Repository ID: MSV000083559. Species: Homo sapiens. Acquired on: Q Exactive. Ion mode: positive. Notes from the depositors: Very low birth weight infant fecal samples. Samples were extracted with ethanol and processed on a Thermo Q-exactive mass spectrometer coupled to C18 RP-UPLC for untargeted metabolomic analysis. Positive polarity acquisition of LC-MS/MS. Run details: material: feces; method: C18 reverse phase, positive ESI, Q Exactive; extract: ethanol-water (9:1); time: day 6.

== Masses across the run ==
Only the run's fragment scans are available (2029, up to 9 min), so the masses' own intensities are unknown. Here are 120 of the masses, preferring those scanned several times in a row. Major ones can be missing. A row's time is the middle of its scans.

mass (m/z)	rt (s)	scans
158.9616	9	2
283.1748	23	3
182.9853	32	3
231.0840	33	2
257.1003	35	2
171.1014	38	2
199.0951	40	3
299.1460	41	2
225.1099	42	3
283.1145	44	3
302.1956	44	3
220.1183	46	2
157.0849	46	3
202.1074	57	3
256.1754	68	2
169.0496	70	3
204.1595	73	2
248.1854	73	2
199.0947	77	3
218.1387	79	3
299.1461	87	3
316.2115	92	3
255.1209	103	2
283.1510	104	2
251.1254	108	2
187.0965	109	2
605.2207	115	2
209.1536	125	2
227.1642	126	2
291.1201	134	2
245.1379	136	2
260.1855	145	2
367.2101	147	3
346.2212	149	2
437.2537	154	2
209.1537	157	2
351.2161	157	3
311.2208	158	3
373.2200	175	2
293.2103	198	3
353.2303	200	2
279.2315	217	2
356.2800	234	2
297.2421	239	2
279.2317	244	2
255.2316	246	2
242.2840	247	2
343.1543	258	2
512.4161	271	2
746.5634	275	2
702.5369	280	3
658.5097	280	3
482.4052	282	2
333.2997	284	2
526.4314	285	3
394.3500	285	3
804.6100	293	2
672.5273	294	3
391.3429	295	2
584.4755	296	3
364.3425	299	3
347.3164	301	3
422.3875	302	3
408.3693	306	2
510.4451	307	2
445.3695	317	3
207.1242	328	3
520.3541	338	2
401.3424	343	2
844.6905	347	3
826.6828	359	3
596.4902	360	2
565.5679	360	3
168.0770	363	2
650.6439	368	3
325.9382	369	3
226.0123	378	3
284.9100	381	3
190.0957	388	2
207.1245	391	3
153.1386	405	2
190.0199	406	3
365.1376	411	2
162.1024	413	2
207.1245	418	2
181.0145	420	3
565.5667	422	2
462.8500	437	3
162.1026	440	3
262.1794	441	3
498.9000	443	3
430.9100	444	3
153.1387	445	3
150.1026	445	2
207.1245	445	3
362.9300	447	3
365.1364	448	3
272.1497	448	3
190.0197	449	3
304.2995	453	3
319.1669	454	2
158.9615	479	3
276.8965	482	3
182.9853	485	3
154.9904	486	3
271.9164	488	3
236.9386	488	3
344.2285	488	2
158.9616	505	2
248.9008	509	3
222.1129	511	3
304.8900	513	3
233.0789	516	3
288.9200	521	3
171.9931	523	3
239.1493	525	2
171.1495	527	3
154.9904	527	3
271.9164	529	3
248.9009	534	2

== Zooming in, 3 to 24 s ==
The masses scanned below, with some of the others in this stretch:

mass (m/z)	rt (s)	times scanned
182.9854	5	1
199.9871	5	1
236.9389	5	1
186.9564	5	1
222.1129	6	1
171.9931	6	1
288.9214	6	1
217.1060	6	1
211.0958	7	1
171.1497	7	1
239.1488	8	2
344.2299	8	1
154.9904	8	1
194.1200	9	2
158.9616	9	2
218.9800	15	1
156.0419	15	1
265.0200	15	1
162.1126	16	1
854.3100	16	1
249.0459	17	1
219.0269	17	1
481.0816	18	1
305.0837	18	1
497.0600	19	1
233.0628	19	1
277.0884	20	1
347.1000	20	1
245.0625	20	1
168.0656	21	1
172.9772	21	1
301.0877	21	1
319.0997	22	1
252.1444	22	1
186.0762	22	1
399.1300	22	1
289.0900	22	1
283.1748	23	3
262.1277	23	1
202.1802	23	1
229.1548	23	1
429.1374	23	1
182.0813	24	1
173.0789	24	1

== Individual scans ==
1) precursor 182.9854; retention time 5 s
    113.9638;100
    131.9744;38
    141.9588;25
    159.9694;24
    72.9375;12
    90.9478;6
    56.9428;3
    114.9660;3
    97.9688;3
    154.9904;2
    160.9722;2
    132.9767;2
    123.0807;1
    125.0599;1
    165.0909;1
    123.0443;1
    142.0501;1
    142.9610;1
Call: Likely inorganic or metal-containing ion.

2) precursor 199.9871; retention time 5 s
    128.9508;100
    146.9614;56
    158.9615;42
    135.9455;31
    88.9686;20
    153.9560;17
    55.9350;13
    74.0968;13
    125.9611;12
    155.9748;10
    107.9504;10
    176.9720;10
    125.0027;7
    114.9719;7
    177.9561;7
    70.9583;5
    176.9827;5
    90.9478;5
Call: Likely inorganic or metal-containing ion.

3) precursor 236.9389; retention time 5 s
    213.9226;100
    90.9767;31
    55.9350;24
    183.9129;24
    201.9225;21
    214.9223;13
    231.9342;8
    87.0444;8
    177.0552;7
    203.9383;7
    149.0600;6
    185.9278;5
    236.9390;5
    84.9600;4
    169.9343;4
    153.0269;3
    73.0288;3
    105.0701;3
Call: Likely inorganic or metal-containing ion.

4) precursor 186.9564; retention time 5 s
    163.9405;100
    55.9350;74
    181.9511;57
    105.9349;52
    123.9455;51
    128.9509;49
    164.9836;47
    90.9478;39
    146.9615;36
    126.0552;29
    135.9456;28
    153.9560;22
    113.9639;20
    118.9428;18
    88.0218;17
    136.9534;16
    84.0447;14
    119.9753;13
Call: Likely inorganic or metal-containing ion.

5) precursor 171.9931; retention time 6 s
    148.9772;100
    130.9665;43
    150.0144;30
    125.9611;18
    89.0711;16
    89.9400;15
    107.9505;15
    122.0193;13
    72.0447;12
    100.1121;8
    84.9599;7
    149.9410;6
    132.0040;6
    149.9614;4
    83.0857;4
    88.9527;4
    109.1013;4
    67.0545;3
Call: Likely inorganic or metal-containing ion.

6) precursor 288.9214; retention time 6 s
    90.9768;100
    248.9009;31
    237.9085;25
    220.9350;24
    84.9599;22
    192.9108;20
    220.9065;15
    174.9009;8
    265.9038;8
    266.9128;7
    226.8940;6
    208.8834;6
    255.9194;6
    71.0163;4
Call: Likely inorganic or metal-containing ion.

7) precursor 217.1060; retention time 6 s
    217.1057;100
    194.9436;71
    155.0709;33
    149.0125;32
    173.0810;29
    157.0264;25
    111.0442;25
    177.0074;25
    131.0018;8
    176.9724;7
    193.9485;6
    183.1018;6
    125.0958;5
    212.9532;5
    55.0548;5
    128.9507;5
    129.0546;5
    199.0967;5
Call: Ion formula C10H17O5+; adduct and structure open. A better scan would help confirm this.

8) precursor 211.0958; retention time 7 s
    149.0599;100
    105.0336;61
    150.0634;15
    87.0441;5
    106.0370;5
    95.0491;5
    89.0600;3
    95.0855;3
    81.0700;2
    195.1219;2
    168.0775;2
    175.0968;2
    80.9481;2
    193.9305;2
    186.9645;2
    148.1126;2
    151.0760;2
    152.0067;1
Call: [M+H]+ of C11H14O4; a weak lead is 2-(2-Hydroxyethoxy)ethyl benzoate, O=C(OCCOCCO)c1ccccc1 or something close to it. Class: Benzene and substituted derivatives.
Ranked candidates for C11H14O4 [M+H]+: 2-(2-Hydroxyethoxy)ethyl benzoate, O=C(OCCOCCO)c1ccccc1, p=0.44; other, p=0.56
Assigned peaks: 87.0441 C4H7O2+; 95.0491 C6H7O+; 105.0336 C7H5O+; 149.0599 C9H9O2+

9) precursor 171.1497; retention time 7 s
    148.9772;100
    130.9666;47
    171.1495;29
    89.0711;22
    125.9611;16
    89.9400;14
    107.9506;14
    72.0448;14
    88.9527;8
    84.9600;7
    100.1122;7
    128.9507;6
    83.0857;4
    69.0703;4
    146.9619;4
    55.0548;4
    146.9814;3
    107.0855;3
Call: Ion formula probably C9H19N2O+. Some main peaks are unassigned, so the spectrum may be mixed.

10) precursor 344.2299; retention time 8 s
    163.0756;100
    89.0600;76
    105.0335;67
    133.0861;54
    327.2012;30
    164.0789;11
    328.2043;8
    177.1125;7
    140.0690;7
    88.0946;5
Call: [M+NH4]+ of C14H30O8, probably heptaethylene glycol, OCCOCCOCCOCCOCCOCCOCCO. Class: Organooxygen compounds.
Ranked candidates for C14H30O8 [M+NH4]+: heptaethylene glycol, OCCOCCOCCOCCOCCOCCOCCO, p=0.89; other, p=0.11
Assigned peaks: 89.0600 C4H9O2+ (piece *CCOCCO); 105.0335 C7H5O+; 133.0861 C6H13O3+ (piece *CCOCCOCCO); 163.0756 C10H11O2+; 177.1125 C8H17O4+ (piece *CCOCCOCCOCCO); 327.2012 C14H31O8+

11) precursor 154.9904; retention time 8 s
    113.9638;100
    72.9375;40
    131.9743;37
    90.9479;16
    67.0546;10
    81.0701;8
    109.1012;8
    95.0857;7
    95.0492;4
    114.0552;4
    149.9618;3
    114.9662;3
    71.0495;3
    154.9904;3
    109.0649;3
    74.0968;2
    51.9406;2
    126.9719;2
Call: Likely inorganic or metal-containing ion.

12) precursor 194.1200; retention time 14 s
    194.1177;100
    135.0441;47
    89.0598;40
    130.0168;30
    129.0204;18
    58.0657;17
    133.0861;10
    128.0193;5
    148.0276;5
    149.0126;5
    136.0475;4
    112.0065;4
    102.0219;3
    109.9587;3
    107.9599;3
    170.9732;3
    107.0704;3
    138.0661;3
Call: Ion C11H16NO2+, likely [M+H]+ of C11H15NO2; structure open.
Ranked candidates for C11H15NO2 [M+H]+: CNC(C)Cc1cccc(C(=O)O)c1 (in silico), p=0.07; 1,3-Benzodioxolylbutanamine, CCC(N)Cc1ccc2c(c1)OCO2, p=0.04; other, p=0.89
Assigned peaks: 58.0657 C3H8N+; 135.0441 C8H7O2+; 194.1177 C11H16NO2+ (precursor)

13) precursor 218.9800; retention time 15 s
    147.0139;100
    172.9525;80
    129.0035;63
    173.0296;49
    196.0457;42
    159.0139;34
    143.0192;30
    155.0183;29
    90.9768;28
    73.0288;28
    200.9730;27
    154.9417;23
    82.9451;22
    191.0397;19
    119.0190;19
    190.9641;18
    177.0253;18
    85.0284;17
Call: Likely inorganic or metal-containing ion. A better scan would help confirm this.

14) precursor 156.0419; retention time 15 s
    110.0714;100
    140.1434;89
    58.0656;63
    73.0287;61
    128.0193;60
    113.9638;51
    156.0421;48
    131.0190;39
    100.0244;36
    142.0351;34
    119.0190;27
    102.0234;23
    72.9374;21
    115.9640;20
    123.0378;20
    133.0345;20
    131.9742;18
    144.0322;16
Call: Ion formula probably C3H11NO4P+. This spectrum alone may not be enough to confirm it. Some main peaks are unassigned, so the spectrum may be mixed.

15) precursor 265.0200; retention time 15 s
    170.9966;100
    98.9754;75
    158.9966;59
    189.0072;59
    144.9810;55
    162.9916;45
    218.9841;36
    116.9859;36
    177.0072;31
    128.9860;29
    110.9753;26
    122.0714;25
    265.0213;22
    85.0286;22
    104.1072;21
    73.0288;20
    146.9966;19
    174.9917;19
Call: Reads as calcium adduct ion (CaC11H13O3S+).

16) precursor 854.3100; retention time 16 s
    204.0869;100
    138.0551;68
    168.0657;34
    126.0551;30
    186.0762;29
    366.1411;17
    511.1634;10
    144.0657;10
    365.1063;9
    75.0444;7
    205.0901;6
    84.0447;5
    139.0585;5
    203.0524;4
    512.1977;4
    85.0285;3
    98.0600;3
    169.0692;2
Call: Ion C32H56NO25+, likely [M+H]+ of C32H55NO25; structure open. Class: Organooxygen compounds.
Ranked candidates for C32H55NO25 [M+H]+: CC(=O)NC1C(OC2C(O)C(CO)OC(OC3C(CO)OC(O)C(O)C3O)C2O)OC(CO)C(OC2OC(C)C(O)C(O)C2O)C1OC1OC(CO)C(O)C(O)C1O, p=0.05; Glycan LNFP III, CC(=O)NC1C(OC2C(O)C(CO)OC(OC3C(CO)OC(O)C(O)C3O)C2O)OC(CO)C(OC2OC(CO)C(O)C(O)C2O)C1OC1OC(C)C(O)C(O)C1O, p=0.05; CC(=O)NC1C(OC2C(CO)OC(OC3C(CO)OC(O)C(O)C3O)C(O)C2O)OC(CO)C(OC2OC(CO)C(O)C(O)C2O)C1OC1OC(C)C(O)C(O)C1O, p=0.04; Lacto-N-fucopentaose-2, CC(=O)NC1C(OC2C(O)C(CO)OC(OC(C(O)CO)C(O)C(O)C=O)C2O)OC(CO)C(OC2OC(C)C(O)C(O)C2O)C1OC1OC(CO)C(O)C(O)C1O, p=0.04; other, p=0.82
Assigned peaks: 75.0444 C3H7O2+; 84.0447 C4H6NO+; 126.0551 C6H8NO2+; 138.0551 C7H8NO2+; 144.0657 C6H10NO3+; 168.0657 C8H10NO3+; 186.0762 C8H12NO4+; 204.0869 C8H14NO5+; 365.1063 C14H21O11+; 366.1411 C14H24NO10+; 511.1634 C20H31O15+

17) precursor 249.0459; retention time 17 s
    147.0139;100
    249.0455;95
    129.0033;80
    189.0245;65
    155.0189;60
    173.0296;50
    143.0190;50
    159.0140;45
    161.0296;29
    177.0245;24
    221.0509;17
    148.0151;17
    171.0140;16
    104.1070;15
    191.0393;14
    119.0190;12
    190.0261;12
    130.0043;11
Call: Mass differences fit CO to 221.0509, C2H4O2 to 189.0245. Tentative formulas, best first: C6H9N4O7+ 0.15. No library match.

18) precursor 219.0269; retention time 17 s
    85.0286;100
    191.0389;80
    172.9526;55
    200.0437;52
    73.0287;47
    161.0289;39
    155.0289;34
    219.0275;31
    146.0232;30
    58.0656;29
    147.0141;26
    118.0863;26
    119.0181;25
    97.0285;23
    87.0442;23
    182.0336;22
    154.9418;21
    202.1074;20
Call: Ion formula probably C6H12KO6+. A better scan would help confirm this.

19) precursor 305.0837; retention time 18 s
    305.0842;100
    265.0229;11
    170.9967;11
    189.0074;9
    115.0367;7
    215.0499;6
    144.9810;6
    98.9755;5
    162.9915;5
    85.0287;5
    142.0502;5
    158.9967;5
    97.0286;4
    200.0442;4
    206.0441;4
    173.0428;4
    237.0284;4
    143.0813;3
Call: Likely metal adduct ion.

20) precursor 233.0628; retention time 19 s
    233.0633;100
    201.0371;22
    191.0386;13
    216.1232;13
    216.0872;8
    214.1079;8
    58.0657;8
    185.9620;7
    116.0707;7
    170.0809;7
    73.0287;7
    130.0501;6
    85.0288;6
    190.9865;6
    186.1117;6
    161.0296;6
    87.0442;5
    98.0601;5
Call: Ion C7H14NaO7+, likely [M+Na]+ of C7H14O7; structure open.

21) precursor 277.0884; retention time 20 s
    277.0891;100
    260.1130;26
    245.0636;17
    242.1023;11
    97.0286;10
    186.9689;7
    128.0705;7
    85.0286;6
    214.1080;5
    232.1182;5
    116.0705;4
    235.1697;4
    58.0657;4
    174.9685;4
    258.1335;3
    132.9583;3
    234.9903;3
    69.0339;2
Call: Ion C9H18NaO8+, likely [M+Na]+ of C9H18O8; structure open.

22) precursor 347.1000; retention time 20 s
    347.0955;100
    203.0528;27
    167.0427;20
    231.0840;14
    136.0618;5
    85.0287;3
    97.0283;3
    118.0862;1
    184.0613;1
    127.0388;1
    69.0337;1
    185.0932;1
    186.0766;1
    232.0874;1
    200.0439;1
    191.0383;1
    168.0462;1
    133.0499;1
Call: By mass alone: 118.0862 C5H12NO2+, 85.0287 C4H5O2+. Formula: undetermined. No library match.

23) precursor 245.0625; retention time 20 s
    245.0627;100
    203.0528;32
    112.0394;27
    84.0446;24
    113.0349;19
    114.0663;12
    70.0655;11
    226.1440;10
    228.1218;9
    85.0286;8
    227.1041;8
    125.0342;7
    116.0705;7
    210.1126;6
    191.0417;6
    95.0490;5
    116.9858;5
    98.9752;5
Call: Mass differences fit C2H2O to 203.0528. By mass alone: 125.0342 C5H5N2O2+, 85.0286 C4H5O2+. Formula: undetermined. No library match.

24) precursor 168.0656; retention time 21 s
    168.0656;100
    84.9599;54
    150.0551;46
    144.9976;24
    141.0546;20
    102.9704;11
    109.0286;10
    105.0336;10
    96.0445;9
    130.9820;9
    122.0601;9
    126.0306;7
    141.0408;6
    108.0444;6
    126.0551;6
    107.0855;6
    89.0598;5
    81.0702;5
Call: Ion formula C8H10NO3+; adduct and structure open.
Assigned peaks: 81.0702 C6H9+; 96.0445 C5H6NO+; 105.0336 C7H5O+; 108.0444 C6H6NO+; 109.0286 C6H5O2+; 122.0601 C7H8NO+; 126.0306 C6H6O3+•; 126.0551 C6H8NO2+; 141.0546 C7H9O3+; 150.0551 C8H8NO2+; 168.0656 C8H10NO3+ (precursor)

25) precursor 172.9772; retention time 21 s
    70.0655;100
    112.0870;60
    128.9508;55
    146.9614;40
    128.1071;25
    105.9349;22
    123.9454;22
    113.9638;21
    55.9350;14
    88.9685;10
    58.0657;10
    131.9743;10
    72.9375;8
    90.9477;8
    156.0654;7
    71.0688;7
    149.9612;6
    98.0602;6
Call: Reads as iron adduct ion (FeC4H7NO3+).

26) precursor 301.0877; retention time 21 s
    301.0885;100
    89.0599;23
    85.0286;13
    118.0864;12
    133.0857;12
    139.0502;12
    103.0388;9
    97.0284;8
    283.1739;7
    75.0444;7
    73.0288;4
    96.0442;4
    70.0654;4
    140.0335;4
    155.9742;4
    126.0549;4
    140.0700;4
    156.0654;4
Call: By mass alone: 103.0388 C4H7O3+, 89.0599 C4H9O2+, 85.0286 C4H5O2+, 75.0444 C3H7O2+, 73.0288 C3H5O2+, 70.0654 C4H8N+. Tentative formulas, best first: C8H17N2O10+ 0.22. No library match.

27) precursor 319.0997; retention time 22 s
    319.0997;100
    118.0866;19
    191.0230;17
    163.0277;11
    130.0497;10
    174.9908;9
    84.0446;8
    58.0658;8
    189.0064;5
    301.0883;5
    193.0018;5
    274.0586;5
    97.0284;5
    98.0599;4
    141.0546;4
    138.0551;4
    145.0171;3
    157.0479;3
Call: Likely metal adduct ion.

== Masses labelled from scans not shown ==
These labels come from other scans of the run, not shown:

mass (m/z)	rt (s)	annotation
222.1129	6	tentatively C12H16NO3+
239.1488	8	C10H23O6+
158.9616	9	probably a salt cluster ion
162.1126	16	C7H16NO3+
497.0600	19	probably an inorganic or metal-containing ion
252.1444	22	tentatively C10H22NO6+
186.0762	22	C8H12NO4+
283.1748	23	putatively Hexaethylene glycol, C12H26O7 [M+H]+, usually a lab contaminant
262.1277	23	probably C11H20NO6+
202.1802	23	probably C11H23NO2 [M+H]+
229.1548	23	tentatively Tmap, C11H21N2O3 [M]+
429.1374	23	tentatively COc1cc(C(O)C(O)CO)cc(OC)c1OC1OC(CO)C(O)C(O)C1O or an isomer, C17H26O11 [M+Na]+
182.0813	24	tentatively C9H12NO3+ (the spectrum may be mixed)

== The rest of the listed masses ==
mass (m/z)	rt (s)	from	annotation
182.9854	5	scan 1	probably an inorganic or metal-containing ion
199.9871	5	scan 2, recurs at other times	probably an inorganic or metal-containing ion (perhaps background, or a peak's tail)
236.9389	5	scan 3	probably an inorganic or metal-containing ion
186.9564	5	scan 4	probably an inorganic or metal-containing ion
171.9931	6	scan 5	probably an inorganic or metal-containing ion
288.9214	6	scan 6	probably an inorganic or metal-containing ion
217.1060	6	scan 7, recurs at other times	probably C10H17O5+ (perhaps background, or a peak's tail)
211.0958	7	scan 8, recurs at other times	tentatively 2-(2-Hydroxyethoxy)ethyl benzoate or an isomer, C11H14O4 [M+H]+, usually a lab contaminant (perhaps background, or a peak's tail)
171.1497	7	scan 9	tentatively C9H19N2O+ (the spectrum may be mixed)
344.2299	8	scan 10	likely heptaethylene glycol, C14H30O8 [M+NH4]+, usually a lab contaminant
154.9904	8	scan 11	probably an inorganic or metal-containing ion
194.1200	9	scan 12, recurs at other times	probably C11H15NO2 [M+H]+ (perhaps background, or a peak's tail)
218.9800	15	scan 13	probably an inorganic or metal-containing ion
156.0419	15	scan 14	tentatively C3H11NO4P+ (the spectrum may be mixed)
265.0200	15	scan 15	probably a calcium adduct ion
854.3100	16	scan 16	probably C32H55NO25 [M+H]+
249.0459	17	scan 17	no label
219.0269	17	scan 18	tentatively C6H12KO6+
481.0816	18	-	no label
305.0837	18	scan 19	probably a metal adduct ion
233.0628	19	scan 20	probably C7H14O7 [M+Na]+
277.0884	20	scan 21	probably C9H18O8 [M+Na]+
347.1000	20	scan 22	no label
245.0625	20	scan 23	no label
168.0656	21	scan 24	C8H10NO3+
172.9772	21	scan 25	probably an iron adduct ion
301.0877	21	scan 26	no label
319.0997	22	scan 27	probably a metal adduct ion
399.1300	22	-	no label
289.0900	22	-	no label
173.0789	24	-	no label